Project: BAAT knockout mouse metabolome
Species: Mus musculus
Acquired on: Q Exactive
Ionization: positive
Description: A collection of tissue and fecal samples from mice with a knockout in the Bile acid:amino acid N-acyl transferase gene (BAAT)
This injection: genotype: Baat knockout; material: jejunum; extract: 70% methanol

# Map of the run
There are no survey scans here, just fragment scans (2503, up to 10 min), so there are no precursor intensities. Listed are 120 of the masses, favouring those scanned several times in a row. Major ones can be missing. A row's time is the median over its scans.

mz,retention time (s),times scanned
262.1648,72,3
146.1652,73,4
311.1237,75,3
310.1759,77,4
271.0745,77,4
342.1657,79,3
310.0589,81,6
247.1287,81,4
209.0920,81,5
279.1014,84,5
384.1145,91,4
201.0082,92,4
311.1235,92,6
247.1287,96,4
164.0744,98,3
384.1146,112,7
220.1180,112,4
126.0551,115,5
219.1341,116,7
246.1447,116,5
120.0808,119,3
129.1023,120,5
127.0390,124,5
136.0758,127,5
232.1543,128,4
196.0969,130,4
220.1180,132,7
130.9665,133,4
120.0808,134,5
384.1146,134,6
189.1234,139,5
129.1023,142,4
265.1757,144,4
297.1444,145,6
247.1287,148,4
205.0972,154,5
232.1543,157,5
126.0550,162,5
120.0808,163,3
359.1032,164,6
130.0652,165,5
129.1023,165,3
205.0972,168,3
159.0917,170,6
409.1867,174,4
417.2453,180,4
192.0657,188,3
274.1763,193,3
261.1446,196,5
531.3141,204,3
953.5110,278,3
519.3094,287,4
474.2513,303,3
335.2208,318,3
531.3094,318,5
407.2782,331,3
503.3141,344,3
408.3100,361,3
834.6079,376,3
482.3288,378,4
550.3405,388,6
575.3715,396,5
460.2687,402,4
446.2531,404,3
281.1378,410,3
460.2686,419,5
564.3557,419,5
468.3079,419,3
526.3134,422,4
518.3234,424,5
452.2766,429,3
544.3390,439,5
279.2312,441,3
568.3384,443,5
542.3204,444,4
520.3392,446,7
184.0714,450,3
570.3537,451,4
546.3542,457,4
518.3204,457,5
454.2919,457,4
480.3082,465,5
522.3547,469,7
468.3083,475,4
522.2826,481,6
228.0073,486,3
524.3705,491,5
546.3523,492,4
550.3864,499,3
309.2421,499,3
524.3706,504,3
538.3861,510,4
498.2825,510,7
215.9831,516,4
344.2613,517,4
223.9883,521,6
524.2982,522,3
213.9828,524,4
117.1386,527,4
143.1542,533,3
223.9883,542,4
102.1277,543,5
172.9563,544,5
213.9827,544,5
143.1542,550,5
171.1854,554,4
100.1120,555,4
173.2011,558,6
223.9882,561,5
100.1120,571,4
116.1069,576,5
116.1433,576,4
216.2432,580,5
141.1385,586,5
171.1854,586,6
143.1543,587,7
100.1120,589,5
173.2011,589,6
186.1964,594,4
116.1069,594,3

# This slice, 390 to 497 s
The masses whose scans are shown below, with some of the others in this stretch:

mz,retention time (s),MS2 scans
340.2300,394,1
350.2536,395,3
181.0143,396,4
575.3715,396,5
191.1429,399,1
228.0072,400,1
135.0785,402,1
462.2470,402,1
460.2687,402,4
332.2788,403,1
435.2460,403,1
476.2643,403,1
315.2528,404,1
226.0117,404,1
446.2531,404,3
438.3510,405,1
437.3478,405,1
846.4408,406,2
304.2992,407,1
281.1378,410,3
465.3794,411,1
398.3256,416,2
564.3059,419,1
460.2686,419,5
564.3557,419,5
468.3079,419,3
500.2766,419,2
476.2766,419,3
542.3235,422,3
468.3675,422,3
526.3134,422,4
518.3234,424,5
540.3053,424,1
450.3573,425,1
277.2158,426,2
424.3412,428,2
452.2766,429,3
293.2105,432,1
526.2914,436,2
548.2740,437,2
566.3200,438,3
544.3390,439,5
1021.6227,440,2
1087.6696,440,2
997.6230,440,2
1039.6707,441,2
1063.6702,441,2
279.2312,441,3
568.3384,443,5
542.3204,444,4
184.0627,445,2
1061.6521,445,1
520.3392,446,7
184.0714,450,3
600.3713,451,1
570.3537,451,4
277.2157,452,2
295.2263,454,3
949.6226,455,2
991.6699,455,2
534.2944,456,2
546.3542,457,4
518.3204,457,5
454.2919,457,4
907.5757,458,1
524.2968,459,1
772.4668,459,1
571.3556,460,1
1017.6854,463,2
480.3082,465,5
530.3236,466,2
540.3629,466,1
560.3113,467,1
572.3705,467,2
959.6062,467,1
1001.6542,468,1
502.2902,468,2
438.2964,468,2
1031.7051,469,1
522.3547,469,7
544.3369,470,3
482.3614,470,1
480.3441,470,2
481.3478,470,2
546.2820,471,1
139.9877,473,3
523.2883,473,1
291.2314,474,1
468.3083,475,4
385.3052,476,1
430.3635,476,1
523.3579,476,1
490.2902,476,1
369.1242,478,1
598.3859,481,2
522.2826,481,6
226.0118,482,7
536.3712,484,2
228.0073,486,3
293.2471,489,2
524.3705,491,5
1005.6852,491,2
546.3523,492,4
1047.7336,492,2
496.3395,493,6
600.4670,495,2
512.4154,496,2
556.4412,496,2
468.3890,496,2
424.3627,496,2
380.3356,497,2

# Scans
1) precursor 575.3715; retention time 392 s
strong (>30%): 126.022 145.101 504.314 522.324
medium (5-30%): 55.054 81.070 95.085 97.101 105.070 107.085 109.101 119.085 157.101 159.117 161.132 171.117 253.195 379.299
Tentatively CC(CCCC(C)C1CCC2C3C(O)CC4CC(O)CCC4(C)C3CC(O)C12C)C(=O)NCCS(=O)(=O)O or a related isomer (C29H51NO7S, [M+NH4]+). (p = 0.53). Class: Steroids and steroid derivatives.
Ranked candidates for C29H51NO7S [M+NH4]+:
  27% CC(CCCC(C)C1CCC2C3C(O)CC4CC(O)CCC4(C)C3CC(O)C12C)C(=O)NCCS(=O)(=O)O
  3% CC(CCCC(C)C1CCC2C3C(O)CC4CC(O)CC(O)C4(C)C3CCC12C)C(=O)NCCS(=O)(=O)O
  70% other
Fragment ions:
  522.324 C29H48NO5S+
  504.314 C29H46NO4S+
  253.195 C19H25+
  171.117 C13H15+
  161.132 C12H17+
  159.117 C12H15+
  157.101 C12H13+
  145.101 C11H13+
  126.022 C2H8NO3S+
  119.085 C9H11+
  109.101 C8H13+
  107.085 C8H11+
  105.070 C8H9+
  97.101 C7H13+
  95.085 C7H11+
  81.070 C6H9+
  55.054 C4H7+

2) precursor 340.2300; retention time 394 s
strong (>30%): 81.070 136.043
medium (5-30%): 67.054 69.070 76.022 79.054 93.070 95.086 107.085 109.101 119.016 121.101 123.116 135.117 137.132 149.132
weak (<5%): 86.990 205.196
[M+H]+ of C19H33NO2S, probably S-[(2E,6E)-farnesyl]-cysteine methyl ester, COC(=O)C(N)CSCC=C(C)CCC=C(C)CCC=C(C)C. (p = 0.77). Class: Prenol lipids.
Ranked candidates for C19H33NO2S [M+H]+:
  77% S-[(2E,6E)-farnesyl]-cysteine methyl ester, COC(=O)C(N)CSCC=C(C)CCC=C(C)CCC=C(C)C
  23% other
Fragment ions:
  149.132 C11H17+
  137.132 C10H17+ (piece *CC=C(C)CCC=C(C)C)
  136.043 C4H10NO2S+ (piece *SCC(N)C(=O)OC)
  135.117 C10H15+
  123.116 C9H15+ (piece *C=C(C)CCC=C(C)C)
  121.101 C9H13+
  119.016 C4H7O2S+
  109.101 C8H13+
  107.085 C8H11+
  95.086 C7H11+
  93.070 C7H9+
  86.990 C3H3OS+
  81.070 C6H9+
  79.054 C6H7+
  76.022 C2H6NS+
  69.070 C5H9+ (piece *CC=C(C)C)
  67.054 C5H7+

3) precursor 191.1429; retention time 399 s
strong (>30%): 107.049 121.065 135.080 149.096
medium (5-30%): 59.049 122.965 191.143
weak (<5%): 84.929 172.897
The ion is C13H19O+. (p = 1.00).
Fragment ions:
  191.143 precursor
  149.096 C10H13O+
  135.080 C9H11O+
  121.065 C8H9O+
  107.049 C7H7O+
  59.049 C3H7O+

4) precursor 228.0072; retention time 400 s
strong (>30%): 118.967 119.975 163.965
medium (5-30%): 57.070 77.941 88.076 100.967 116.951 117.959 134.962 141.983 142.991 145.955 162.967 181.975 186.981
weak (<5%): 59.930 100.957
Reads as inorganic or metal-containing ion. (p = 0.80)

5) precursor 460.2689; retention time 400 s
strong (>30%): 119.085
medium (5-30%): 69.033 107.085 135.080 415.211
Best ion formula, uncertain: C26H38NO6+. A better scan would help confirm this. (p = 0.70).
Fragment ions:
  415.211 C24H31O6+
  135.080 C9H11O+
  119.085 C9H11+
  107.085 C8H11+
  69.033 C4H5O+

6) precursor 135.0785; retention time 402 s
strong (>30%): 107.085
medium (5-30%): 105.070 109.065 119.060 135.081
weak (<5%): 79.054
Ion C9H11O+, likely [M+H]+ of C9H10O; structure open. (p = 0.87).
Ranked candidates for C9H10O [M+H]+:
  28% Cinnamic alcohol, OCC=Cc1ccccc1
  11% 2,4-Dimethylbenzaldehyde, Cc1ccc(C=O)c(C)c1
  3% 2-but-1-en-3-yn-2-ylpent-2-enal, C#CC(=C)C(C=O)=CCC
  58% other
Fragment ions:
  135.081 precursor
  109.065 C7H9O+
  107.085 C8H11+
  105.070 C8H9+
  79.054 C6H7+

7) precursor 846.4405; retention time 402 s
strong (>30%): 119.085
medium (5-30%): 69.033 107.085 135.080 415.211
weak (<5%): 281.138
Best ion formula, uncertain: C48H64NO12+. Another ion of the same compound would help confirm this. (p = 0.63).
Fragment ions:
  415.211 C24H31O6+
  281.138 C15H21O5+
  135.080 C9H11O+
  119.085 C9H11+
  107.085 C8H11+
  69.033 C4H5O+

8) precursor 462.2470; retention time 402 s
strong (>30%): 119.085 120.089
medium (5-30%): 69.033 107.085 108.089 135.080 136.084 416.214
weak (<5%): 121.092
Low-mass fragments fit 135.080 C9H11O+, 119.085 C9H11+, 107.085 C8H11+, 69.033 C4H5O+. No formula scored well. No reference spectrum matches.

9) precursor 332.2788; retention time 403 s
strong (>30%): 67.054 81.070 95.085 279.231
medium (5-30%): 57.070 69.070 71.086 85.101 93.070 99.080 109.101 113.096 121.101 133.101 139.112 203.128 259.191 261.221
Ion C18H38NO4+, likely [M+NH4]+ of C18H34O4; structure open. (p = 0.97).
Fragment ions:
  279.231 C18H31O2+
  261.221 C18H29O+
  259.191 C14H27O4+
  203.128 C10H19O4+
  139.112 C9H15O+
  133.101 C10H13+
  121.101 C9H13+
  113.096 C7H13O+
  109.101 C8H13+
  99.080 C6H11O+
  95.085 C7H11+
  93.070 C7H9+
  85.101 C6H13+
  81.070 C6H9+
  71.086 C5H11+
  69.070 C5H9+
  67.054 C5H7+
  57.070 C4H9+

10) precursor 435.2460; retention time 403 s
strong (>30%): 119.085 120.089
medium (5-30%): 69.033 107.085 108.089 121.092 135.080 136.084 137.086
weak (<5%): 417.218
Low-mass fragments fit 135.080 C9H11O+, 119.085 C9H11+, 107.085 C8H11+, 69.033 C4H5O+. No formula scored well. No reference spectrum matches.

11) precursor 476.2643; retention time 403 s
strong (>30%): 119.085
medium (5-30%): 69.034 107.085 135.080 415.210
Best ion formula, uncertain: C26H38NO7+. (p = 0.61).
Fragment ions:
  415.210 C24H31O6+
  135.080 C9H11O+
  119.085 C9H11+
  107.085 C8H11+
  69.034 C4H5O+

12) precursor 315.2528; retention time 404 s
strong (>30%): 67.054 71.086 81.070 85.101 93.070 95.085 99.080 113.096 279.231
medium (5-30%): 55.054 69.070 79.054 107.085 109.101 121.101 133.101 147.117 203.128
Ion C18H35O4+, likely [M+H]+ of C18H34O4; structure open. (p = 0.93). Class: Fatty Acyls.
Fragment ions:
  279.231 C18H31O2+
  203.128 C10H19O4+
  147.117 C11H15+
  133.101 C10H13+
  121.101 C9H13+
  113.096 C7H13O+
  109.101 C8H13+
  107.085 C8H11+
  99.080 C6H11O+
  95.085 C7H11+
  93.070 C7H9+
  85.101 C6H13+
  81.070 C6H9+
  79.054 C6H7+
  71.086 C5H11+
  69.070 C5H9+
  67.054 C5H7+
  55.054 C4H7+

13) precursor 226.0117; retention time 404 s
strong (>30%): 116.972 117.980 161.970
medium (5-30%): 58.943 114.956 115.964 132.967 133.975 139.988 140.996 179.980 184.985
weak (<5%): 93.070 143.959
Reads as inorganic or metal-containing ion. (p = 0.80)

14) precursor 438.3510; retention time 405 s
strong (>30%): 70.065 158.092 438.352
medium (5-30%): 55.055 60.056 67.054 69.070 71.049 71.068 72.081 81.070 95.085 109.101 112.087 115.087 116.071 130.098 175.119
Low-mass fragments fit 158.092 C6H12N3O2+, 116.071 C5H10NO2+, 115.087 C5H11N2O+, 112.087 C5H10N3+, 109.101 C8H13+, 95.085 C7H11+, 81.070 C6H9+, 72.081 C4H10N+, 71.049 C4H7O+, 70.065 C4H8N+, 69.070 C5H9+, 67.054 C5H7+, 55.055 C4H7+. No formula scored well. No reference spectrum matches.

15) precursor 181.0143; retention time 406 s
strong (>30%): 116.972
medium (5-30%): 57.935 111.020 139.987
Reads as inorganic or metal-containing ion. (p = 0.80)

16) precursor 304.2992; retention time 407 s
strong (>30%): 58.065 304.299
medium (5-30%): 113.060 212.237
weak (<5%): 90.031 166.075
Tentatively Benzododecinium, CCCCCCCCCCCC[N+](C)(C)Cc1ccccc1 or a related isomer (C21H38N, [M]+). (p = 0.63). Class: Benzene and substituted derivatives.
Fragment ions:
  304.299 precursor
  212.237 C14H30N+
  58.065 C3H8N+

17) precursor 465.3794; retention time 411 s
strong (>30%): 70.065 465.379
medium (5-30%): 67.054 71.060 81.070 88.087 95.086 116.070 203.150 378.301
Ion C26H49N4O3+, likely [M+H]+ of C26H48N4O3; structure open. (p = 0.95). Class: Carboxylic acids and derivatives.
Fragment ions:
  465.379 precursor
  378.301 C23H40NO3+
  203.150 C8H19N4O2+
  116.070 C5H10NO2+
  95.086 C7H11+
  88.087 C3H10N3+
  81.070 C6H9+
  71.060 C3H7N2+
  70.065 C4H8N+
  67.054 C5H7+

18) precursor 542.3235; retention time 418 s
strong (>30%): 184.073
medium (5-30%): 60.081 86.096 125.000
[M+H]+ of LPC 20:5, C28H48NO7P (rule-based lipid annotation).
Fragment ions:
  184.073 C5H15NO4P+
  125.000 C2H6O4P+
  86.096 C5H12N+
  60.081 C3H10N+

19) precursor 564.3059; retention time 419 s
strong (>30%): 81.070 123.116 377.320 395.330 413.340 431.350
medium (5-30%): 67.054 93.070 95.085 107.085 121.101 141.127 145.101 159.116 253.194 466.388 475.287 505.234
Elutes with scan 18, and the two masses fit one molecule, C28H48NO7P, as [M+H]+ there and [M+Na]+ here. So this ion is probably C28H48NNaO7P+.
Fragment ions:
  505.234 C25H39NaO7P+
  431.350 C26H48NaO3+
  413.340 C26H46NaO2+
  253.194 C19H25+
  159.116 C12H15+
  145.101 C11H13+
  141.127 C9H17O+
  123.116 C9H15+
  121.101 C9H13+
  107.085 C8H11+
  95.085 C7H11+
  93.070 C7H9+
  81.070 C6H9+
  67.054 C5H7+

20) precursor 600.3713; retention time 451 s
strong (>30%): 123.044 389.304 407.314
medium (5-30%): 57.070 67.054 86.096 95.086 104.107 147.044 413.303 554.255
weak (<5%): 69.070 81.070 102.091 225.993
Best ion formula, uncertain: C31H54NO10+. (p = 0.64).
Ranked candidates for C31H50O10 [M+NH4]+:
  11% O=C(O)CCCCCCCCCCCCCCCCCCc1cc(O)cc(OC2OC(C(=O)O)C(O)C(O)C2O)c1 (in silico)
  89% other
Fragment ions:
  407.314 C25H43O4+
  389.304 C25H41O3+
  147.044 C9H7O2+
  123.044 C7H7O2+
  95.086 C7H11+
  81.070 C6H9+
  69.070 C5H9+
  67.054 C5H7+
  57.070 C4H9+

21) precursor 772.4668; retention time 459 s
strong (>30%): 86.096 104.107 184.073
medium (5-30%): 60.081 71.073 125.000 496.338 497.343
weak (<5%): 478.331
Low-mass fragments fit 104.107 C5H14NO+, 86.096 C5H12N+, 60.081 C3H10N+. No formula scored well. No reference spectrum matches.

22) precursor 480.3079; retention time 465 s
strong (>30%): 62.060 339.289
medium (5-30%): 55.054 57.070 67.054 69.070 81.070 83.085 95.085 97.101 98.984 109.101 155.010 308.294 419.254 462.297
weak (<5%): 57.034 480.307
Fragments are those of a lysophosphatidylethanolamine. Mass fits LPE 18:1, C23H46NO7P, as [M+H]+.
Fragment ions:
  480.307 precursor
  462.297 C23H45NO6P+
  419.254 C21H40O6P+
  339.289 C21H39O3+
  308.294 C20H38NO+
  155.010 C3H8O5P+
  109.101 C8H13+
  98.984 H4O4P+
  97.101 C7H13+
  95.085 C7H11+
  83.085 C6H11+
  81.070 C6H9+
  69.070 C5H9+
  67.054 C5H7+
  62.060 C2H8NO+
  57.070 C4H9+
  57.034 C3H5O+
  55.054 C4H7+

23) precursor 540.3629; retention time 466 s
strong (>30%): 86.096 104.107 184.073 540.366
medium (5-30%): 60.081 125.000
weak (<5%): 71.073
Ion C26H55NO8P+, likely [M+H]+ of C26H54NO8P; structure open. (p = 0.95). Class: Glycerophospholipids.
Fragment ions:
  540.366 precursor
  184.073 C5H15NO4P+
  125.000 C2H6O4P+
  104.107 C5H14NO+
  86.096 C5H12N+
  60.081 C3H10N+

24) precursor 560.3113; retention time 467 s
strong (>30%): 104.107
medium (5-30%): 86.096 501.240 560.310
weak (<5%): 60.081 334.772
Probably LPC 18:1, C26H52NO7P, as [M+K]+. (p = 0.89).
Fragment ions:
  560.310 precursor
  104.107 C5H14NO+
  86.096 C5H12N+
  60.081 C3H10N+

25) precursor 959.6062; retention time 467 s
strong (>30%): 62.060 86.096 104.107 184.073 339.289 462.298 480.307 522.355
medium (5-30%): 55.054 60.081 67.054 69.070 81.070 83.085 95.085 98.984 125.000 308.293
Appears at about the same time as scan 22, and together they fit one molecule, C23H46NO7P, as [M+H]+ there and [2M+H]+ here. The ion is then C46H93N2O14P2+.
Fragment ions:
  480.307 C23H47NO7P+
  339.289 C21H39O3+
  308.293 C20H38NO+
  184.073 C5H15NO4P+
  125.000 C2H6O4P+
  104.107 C5H14NO+
  98.984 H4O4P+
  95.085 C7H11+
  86.096 C5H12N+
  83.085 C6H11+
  81.070 C6H9+
  69.070 C5H9+
  67.054 C5H7+
  62.060 C2H8NO+
  60.081 C3H10N+
  55.054 C4H7+

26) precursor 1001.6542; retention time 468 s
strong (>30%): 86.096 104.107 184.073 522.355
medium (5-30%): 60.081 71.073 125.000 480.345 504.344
Low-mass fragments fit 104.107 C5H14NO+, 86.096 C5H12N+, 60.081 C3H10N+. No formula scored well. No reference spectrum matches.

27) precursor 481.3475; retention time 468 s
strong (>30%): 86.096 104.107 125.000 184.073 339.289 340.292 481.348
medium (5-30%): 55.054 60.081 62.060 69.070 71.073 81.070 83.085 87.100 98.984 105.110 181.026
Low-mass fragments fit 104.107 C5H14NO+, 86.096 C5H12N+, 83.085 C6H11+, 81.070 C6H9+, 69.070 C5H9+, 62.060 C2H8NO+, 60.081 C3H10N+, 55.054 C4H7+. No formula scored well. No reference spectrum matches.

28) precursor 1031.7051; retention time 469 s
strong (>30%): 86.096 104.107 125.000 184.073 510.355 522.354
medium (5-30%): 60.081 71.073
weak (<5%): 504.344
Best ion formula, uncertain: C49H106N2NaO14P2+. Another ion of the same compound would help confirm this. (p = 0.64).
Fragment ions:
  104.107 C5H14NO+
  86.096 C5H12N+
  60.081 C3H10N+

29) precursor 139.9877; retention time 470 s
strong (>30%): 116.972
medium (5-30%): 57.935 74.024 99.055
Reads as inorganic or metal-containing ion. (p = 0.80)

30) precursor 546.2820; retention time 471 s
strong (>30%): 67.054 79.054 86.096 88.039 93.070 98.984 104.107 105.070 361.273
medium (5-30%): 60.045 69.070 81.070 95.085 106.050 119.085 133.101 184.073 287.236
Tentatively the lipid LPS 20:4 (C26H44NO9P, [M+H]+). (p = 0.57).
Fragment ions:
  361.273 C23H37O3+
  287.236 C20H31O+
  184.073 C5H15NO4P+
  133.101 C10H13+
  119.085 C9H11+
  106.050 C3H8NO3+
  105.070 C8H9+
  104.107 C5H14NO+
  98.984 H4O4P+
  95.085 C7H11+
  93.070 C7H9+
  88.039 C3H6NO2+
  86.096 C5H12N+
  81.070 C6H9+
  79.054 C6H7+
  69.070 C5H9+
  67.054 C5H7+
  60.045 C2H6NO+

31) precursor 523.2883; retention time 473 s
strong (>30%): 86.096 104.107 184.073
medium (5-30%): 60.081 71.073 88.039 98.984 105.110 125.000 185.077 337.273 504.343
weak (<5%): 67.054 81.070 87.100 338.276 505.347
Low-mass fragments fit 104.107 C5H14NO+, 88.039 C3H6NO2+, 86.096 C5H12N+, 60.081 C3H10N+. No formula scored well. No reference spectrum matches.

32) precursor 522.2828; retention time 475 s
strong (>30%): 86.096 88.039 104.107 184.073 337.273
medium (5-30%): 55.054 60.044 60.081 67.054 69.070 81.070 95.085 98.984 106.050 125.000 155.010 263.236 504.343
Probably LPS 18:2, C24H44NO9P, as [M+H]+. A better scan would help confirm this. (p = 0.81).
Fragment ions:
  337.273 C21H37O3+
  263.236 C18H31O+
  184.073 C5H15NO4P+
  155.010 C3H8O5P+
  125.000 C2H6O4P+
  106.050 C3H8NO3+
  104.107 C5H14NO+
  98.984 H4O4P+
  95.085 C7H11+
  88.039 C3H6NO2+
  86.096 C5H12N+
  81.070 C6H9+
  69.070 C5H9+
  67.054 C5H7+
  60.081 C3H10N+
  60.044 C2H6NO+
  55.054 C4H7+

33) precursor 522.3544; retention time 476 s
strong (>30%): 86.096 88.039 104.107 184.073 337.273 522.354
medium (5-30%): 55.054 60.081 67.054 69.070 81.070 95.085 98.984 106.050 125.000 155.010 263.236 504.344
Appears at about the same time as scan 24, and the two masses fit one molecule, C26H52NO7P, as [M+K]+ there and [M+H]+ here. Lipid: LPC 18:1 (C26H52NO7P, [M+H]+).
Fragment ions:
  522.354 precursor
  504.344 C26H51NO6P+
  337.273 C21H37O3+
  263.236 C18H31O+
  184.073 C5H15NO4P+
  155.010 C3H8O5P+
  125.000 C2H6O4P+
  106.050 C3H8NO3+
  104.107 C5H14NO+
  98.984 H4O4P+
  95.085 C7H11+
  88.039 C3H6NO2+
  86.096 C5H12N+
  81.070 C6H9+
  69.070 C5H9+
  67.054 C5H7+
  60.081 C3H10N+
  55.054 C4H7+

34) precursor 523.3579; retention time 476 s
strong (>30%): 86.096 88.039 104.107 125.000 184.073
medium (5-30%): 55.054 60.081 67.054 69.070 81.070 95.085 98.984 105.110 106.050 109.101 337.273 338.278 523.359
The ion is C26H53NO7P+. (p = 0.98) Class: Glycerophospholipids. The selected precursor is its M+1 isotope peak.

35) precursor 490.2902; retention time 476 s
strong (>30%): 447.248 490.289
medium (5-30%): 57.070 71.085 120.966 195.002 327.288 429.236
Tentatively the lipid LPE 17:0 (C22H46NO7P, [M+Na]+). (p = 0.95).
Fragment ions:
  490.289 precursor
  447.248 C20H41NaO7P+
  429.236 C20H39NaO6P+
  327.288 C20H39O3+
  195.002 C3H9NaO6P+
  71.085 C5H11+
  57.070 C4H9+

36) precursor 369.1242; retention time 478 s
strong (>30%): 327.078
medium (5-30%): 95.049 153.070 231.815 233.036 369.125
[M+H]+ of C21H21O4P; best candidate, uncertain: 2-Isopropylphenyl diphenyl phosphate, CC(C)c1ccccc1OP(=O)(Oc1ccccc1)Oc1ccccc1. (p = 0.52).
Ranked candidates for C21H21O4P [M+H]+:
  52% 2-Isopropylphenyl diphenyl phosphate, CC(C)c1ccccc1OP(=O)(Oc1ccccc1)Oc1ccccc1
  16% diphenyl (4-propan-2-ylphenyl) phosphate, CC(C)c1ccc(OP(=O)(Oc2ccccc2)Oc2ccccc2)cc1
  7% diphenyl (3-propan-2-ylphenyl) phosphate, CC(C)c1cccc(OP(=O)(Oc2ccccc2)Oc2ccccc2)c1
  5% phenyl [4-(4-propan-2-ylphenyl)phenyl] hydrogen phosphate, CC(C)c1ccc(-c2ccc(OP(=O)(O)Oc3ccccc3)cc2)cc1
  3% phenyl [4-(2-propan-2-ylphenyl)phenyl] hydrogen phosphate, CC(C)c1ccccc1-c1ccc(OP(=O)(O)Oc2ccccc2)cc1
  17% other
Fragment ions:
  369.125 precursor
  327.078 C18H16O4P+
  233.036 C12H10O3P+
  153.070 C12H9+
  95.049 C6H7O+

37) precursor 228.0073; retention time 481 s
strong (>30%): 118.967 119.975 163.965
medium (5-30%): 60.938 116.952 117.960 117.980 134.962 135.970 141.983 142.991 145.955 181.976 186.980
Reads as inorganic or metal-containing ion. (p = 0.80)

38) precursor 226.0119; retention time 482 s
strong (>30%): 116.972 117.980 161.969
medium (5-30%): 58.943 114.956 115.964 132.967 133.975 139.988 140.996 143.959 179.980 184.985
Reads as inorganic or metal-containing ion. (p = 0.80)

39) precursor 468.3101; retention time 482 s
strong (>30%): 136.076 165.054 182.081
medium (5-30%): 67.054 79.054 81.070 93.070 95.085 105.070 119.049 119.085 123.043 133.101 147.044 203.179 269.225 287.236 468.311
Comes out with scan 35, and the two masses fit one molecule, C22H46NO7P, as [M+Na]+ there and [M+H]+ here. From this scan alone: Tentatively the lipid FA 20:4 amide of tyrosine (C29H41NO4, [M+H]+). (p = 0.65).
Fragment ions:
  468.311 precursor
  287.236 C20H31O+
  203.179 C15H23+
  182.081 C9H12NO3+
  165.054 C9H9O3+
  147.044 C9H7O2+
  136.076 C8H10NO+
  133.101 C10H13+
  123.043 C7H7O2+
  119.085 C9H11+
  119.049 C8H7O+
  105.070 C8H9+
  95.085 C7H11+
  93.070 C7H9+
  81.070 C6H9+
  79.054 C6H7+
  67.054 C5H7+

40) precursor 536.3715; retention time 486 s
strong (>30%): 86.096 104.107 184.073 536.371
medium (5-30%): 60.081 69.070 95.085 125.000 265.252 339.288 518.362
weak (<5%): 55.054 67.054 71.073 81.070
Level 3: LPC 19:1 | C27H54NO7P | [M+H]+.
Fragment ions:
  536.371 precursor
  518.362 C27H53NO6P+
  339.288 C21H39O3+
  265.252 C18H33O+
  184.073 C5H15NO4P+
  125.000 C2H6O4P+
  104.107 C5H14NO+
  95.085 C7H11+
  86.096 C5H12N+
  81.070 C6H9+
  69.070 C5H9+
  67.054 C5H7+
  60.081 C3H10N+
  55.054 C4H7+

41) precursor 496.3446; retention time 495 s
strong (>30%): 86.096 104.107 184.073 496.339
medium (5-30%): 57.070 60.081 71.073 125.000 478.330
Low-mass fragments fit 104.107 C5H14NO+, 86.096 C5H12N+, 60.081 C3H10N+, 57.070 C4H9+. No formula scored well. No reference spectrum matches.

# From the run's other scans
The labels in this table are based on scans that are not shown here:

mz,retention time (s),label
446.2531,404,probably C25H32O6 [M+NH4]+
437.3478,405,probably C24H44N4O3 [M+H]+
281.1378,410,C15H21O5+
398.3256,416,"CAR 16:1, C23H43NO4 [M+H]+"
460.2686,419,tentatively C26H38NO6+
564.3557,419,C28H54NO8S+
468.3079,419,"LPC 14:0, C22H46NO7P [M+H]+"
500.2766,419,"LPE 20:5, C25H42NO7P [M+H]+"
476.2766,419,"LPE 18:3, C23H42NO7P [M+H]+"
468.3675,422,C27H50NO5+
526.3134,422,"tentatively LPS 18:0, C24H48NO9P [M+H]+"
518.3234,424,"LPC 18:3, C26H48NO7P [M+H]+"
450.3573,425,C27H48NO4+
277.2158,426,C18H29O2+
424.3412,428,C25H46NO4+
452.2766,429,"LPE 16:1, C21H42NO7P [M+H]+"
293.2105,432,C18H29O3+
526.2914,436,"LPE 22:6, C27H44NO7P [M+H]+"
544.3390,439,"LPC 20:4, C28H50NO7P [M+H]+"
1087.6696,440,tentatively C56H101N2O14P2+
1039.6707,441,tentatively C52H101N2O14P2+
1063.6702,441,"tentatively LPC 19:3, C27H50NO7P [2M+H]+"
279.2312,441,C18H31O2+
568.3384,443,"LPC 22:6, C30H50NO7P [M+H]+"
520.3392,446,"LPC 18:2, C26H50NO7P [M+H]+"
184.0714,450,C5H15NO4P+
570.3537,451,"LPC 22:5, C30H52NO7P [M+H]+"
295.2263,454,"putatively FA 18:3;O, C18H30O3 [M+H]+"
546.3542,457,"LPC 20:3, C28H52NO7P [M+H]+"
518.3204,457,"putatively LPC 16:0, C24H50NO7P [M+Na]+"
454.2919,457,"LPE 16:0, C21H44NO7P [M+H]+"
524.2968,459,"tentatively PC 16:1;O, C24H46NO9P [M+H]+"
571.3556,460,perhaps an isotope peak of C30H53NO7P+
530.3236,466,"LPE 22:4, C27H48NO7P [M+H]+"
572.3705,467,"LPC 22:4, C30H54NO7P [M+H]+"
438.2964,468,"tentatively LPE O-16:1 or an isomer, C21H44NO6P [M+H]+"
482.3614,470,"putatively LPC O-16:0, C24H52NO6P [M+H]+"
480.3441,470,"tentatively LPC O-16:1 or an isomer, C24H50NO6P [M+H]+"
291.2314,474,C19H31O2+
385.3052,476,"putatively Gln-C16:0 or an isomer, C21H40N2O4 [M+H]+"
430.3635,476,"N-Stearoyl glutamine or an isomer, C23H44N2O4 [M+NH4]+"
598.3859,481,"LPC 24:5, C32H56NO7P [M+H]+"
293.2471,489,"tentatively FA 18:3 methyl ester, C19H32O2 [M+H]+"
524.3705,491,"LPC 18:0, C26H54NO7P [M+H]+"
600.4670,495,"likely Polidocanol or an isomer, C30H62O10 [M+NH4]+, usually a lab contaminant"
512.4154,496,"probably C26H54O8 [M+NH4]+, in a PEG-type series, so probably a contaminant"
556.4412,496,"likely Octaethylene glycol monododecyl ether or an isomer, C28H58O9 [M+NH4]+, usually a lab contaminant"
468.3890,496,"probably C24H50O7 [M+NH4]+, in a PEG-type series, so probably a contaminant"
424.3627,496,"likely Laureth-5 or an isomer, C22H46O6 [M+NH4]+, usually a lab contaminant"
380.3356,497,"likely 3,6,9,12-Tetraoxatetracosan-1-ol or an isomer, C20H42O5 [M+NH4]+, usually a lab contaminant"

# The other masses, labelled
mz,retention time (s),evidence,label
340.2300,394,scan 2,"likely S-[(2E,6E)-farnesyl]-cysteine methyl ester, C19H33NO2S [M+H]+"
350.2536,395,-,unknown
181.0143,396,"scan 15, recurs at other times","probably an inorganic or metal-containing ion (perhaps background, or a peak's tail)"
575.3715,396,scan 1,"tentatively CC(CCCC(C)C1CCC2C3C(O)CC4CC(O)CCC4(C)C3CC(O)C12C)C(=O)NCCS(=O)(=O)O or an isomer, C29H51NO7S [M+NH4]+"
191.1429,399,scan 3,C13H19O+
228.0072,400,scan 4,probably an inorganic or metal-containing ion
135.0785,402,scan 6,probably C9H10O [M+H]+
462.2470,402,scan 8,unknown
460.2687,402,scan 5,tentatively C26H38NO6+
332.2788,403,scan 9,probably C18H34O4 [M+NH4]+
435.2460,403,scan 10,unknown
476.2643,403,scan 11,tentatively C26H38NO7+
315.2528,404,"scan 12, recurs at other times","probably C18H34O4 [M+H]+ (perhaps background, or a peak's tail)"
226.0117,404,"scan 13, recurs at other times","probably an inorganic or metal-containing ion (perhaps background, or a peak's tail)"
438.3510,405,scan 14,unknown
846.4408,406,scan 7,tentatively C48H64NO12+
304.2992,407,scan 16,"tentatively Benzododecinium or an isomer, C21H38N [M]+, usually a lab contaminant"
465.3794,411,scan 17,probably C26H48N4O3 [M+H]+
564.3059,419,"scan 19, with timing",probably [M+Na]+ of the molecule that gives 542.3235 (LPC 20:5)
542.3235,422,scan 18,"LPC 20:5, C28H48NO7P [M+H]+"
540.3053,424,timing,probably [M+Na]+ of the molecule that gives 518.3234 (LPC 18:3)
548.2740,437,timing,probably [M+Na]+ of the molecule that gives 526.2914 (LPE 22:6)
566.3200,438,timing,probably [M+Na]+ of the molecule that gives 544.3390 (LPC 20:4)
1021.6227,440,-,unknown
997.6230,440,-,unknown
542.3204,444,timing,probably [M+Na]+ of the molecule that gives 520.3392 (LPC 18:2)
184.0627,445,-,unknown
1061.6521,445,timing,probably [2M+Na]+ of the molecule that gives 520.3392 (LPC 18:2)
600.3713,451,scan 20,tentatively C31H54NO10+
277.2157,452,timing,probably [M+H-H2O]+ of the molecule that gives 295.2263 (putatively FA 18:3;O)
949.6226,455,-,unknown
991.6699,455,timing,probably [2M+H]+ of the molecule that gives 518.3204 (putatively LPC 16:0)
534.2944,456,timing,probably [M+K]+ of the molecule that gives 518.3204 (putatively LPC 16:0)
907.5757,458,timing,probably [2M+H]+ of the molecule that gives 454.2919 (LPE 16:0)
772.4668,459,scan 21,unknown
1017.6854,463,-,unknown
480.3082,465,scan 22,"LPE 18:1, C23H46NO7P [M+H]+"
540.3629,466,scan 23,probably C26H54NO8P [M+H]+
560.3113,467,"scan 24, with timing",probably [M+K]+ of the molecule that gives 522.3547 (LPC 18:1)
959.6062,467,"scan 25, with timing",probably [2M+H]+ of the molecule that gives 480.3082 (LPE 18:1)
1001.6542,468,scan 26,unknown
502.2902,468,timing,probably [M+Na]+ of the molecule that gives 480.3082 (LPE 18:1)
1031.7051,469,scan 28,tentatively C49H106N2NaO14P2+
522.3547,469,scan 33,"LPC 18:1, C26H52NO7P [M+H]+"
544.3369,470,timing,probably [M+Na]+ of the molecule that gives 522.3547 (LPC 18:1)
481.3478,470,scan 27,unknown
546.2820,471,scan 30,"tentatively LPS 20:4, C26H44NO9P [M+H]+"
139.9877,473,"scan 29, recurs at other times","probably an inorganic or metal-containing ion (perhaps background, or a peak's tail)"
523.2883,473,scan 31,unknown
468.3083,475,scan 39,"tentatively FA 20:4 amide of tyrosine, C29H41NO4 [M+H]+"
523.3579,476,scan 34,perhaps an isotope peak of C26H53NO7P+
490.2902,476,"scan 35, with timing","tentatively LPE 17:0, C22H46NO7P [M+Na]+, though it may just be [M+Na]+ of the molecule that gives 468.3083 (tentatively FA 20:4 amide of tyrosine)"
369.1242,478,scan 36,"tentatively 2-Isopropylphenyl diphenyl phosphate, C21H21O4P [M+H]+, usually a lab contaminant"
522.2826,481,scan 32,"likely LPS 18:2, C24H44NO9P [M+H]+"
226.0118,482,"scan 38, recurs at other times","probably an inorganic or metal-containing ion (perhaps background, or a peak's tail)"
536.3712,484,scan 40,"LPC 19:1, C27H54NO7P [M+H]+"
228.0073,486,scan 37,probably an inorganic or metal-containing ion
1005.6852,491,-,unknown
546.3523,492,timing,probably [M+Na]+ of the molecule that gives 524.3705 (LPC 18:0)
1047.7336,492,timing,probably [2M+H]+ of the molecule that gives 524.3705 (LPC 18:0)
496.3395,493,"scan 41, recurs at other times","unknown (perhaps background, or a peak's tail)"

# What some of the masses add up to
- At 422 s, 2 masses probably come from one molecule, LPC 20:5 (C28H48NO7P): 542.3235 [M+H]+ and 564.3059 [M+Na]+.
- At 424 s, 2 masses probably come from one molecule, LPC 18:3 (C26H48NO7P): 518.3234 [M+H]+ and 540.3053 [M+Na]+.
- At 436 s, 2 masses probably come from one molecule, LPE 22:6 (C27H44NO7P): 526.2914 [M+H]+ and 548.2740 [M+Na]+.
- At 439 s, 2 masses probably come from one molecule, LPC 20:4 (C28H50NO7P): 544.3390 [M+H]+ and 566.3200 [M+Na]+.
- At 446 s, 3 masses probably come from one molecule, LPC 18:2 (C26H50NO7P): 520.3392 [M+H]+, 542.3204 [M+Na]+ and 1061.6521 [2M+Na]+.
- At 454 s, 2 masses probably come from one molecule, putatively FA 18:3;O (C18H30O3): 295.2263 [M+H]+ and 277.2157 [M+H-H2O]+.
- At 457 s, 3 masses probably come from one molecule, putatively LPC 16:0 (C24H50NO7P): 518.3204 [M+Na]+, 534.2944 [M+K]+ and 991.6699 [2M+H]+.
- At 457 s, 2 masses probably come from one molecule, LPE 16:0 (C21H44NO7P): 454.2919 [M+H]+ and 907.5757 [2M+H]+.
- At 465 s, 3 masses probably come from one molecule, LPE 18:1 (C23H46NO7P): 480.3082 [M+H]+, 502.2902 [M+Na]+ and 959.6062 [2M+H]+.
- At 469 s, 3 masses probably come from one molecule, LPC 18:1 (C26H52NO7P): 522.3547 [M+H]+, 544.3369 [M+Na]+ and 560.3113 [M+K]+.
- At 491 s, 3 masses probably come from one molecule, LPC 18:0 (C26H54NO7P): 524.3705 [M+H]+, 546.3523 [M+Na]+ and 1047.7336 [2M+H]+.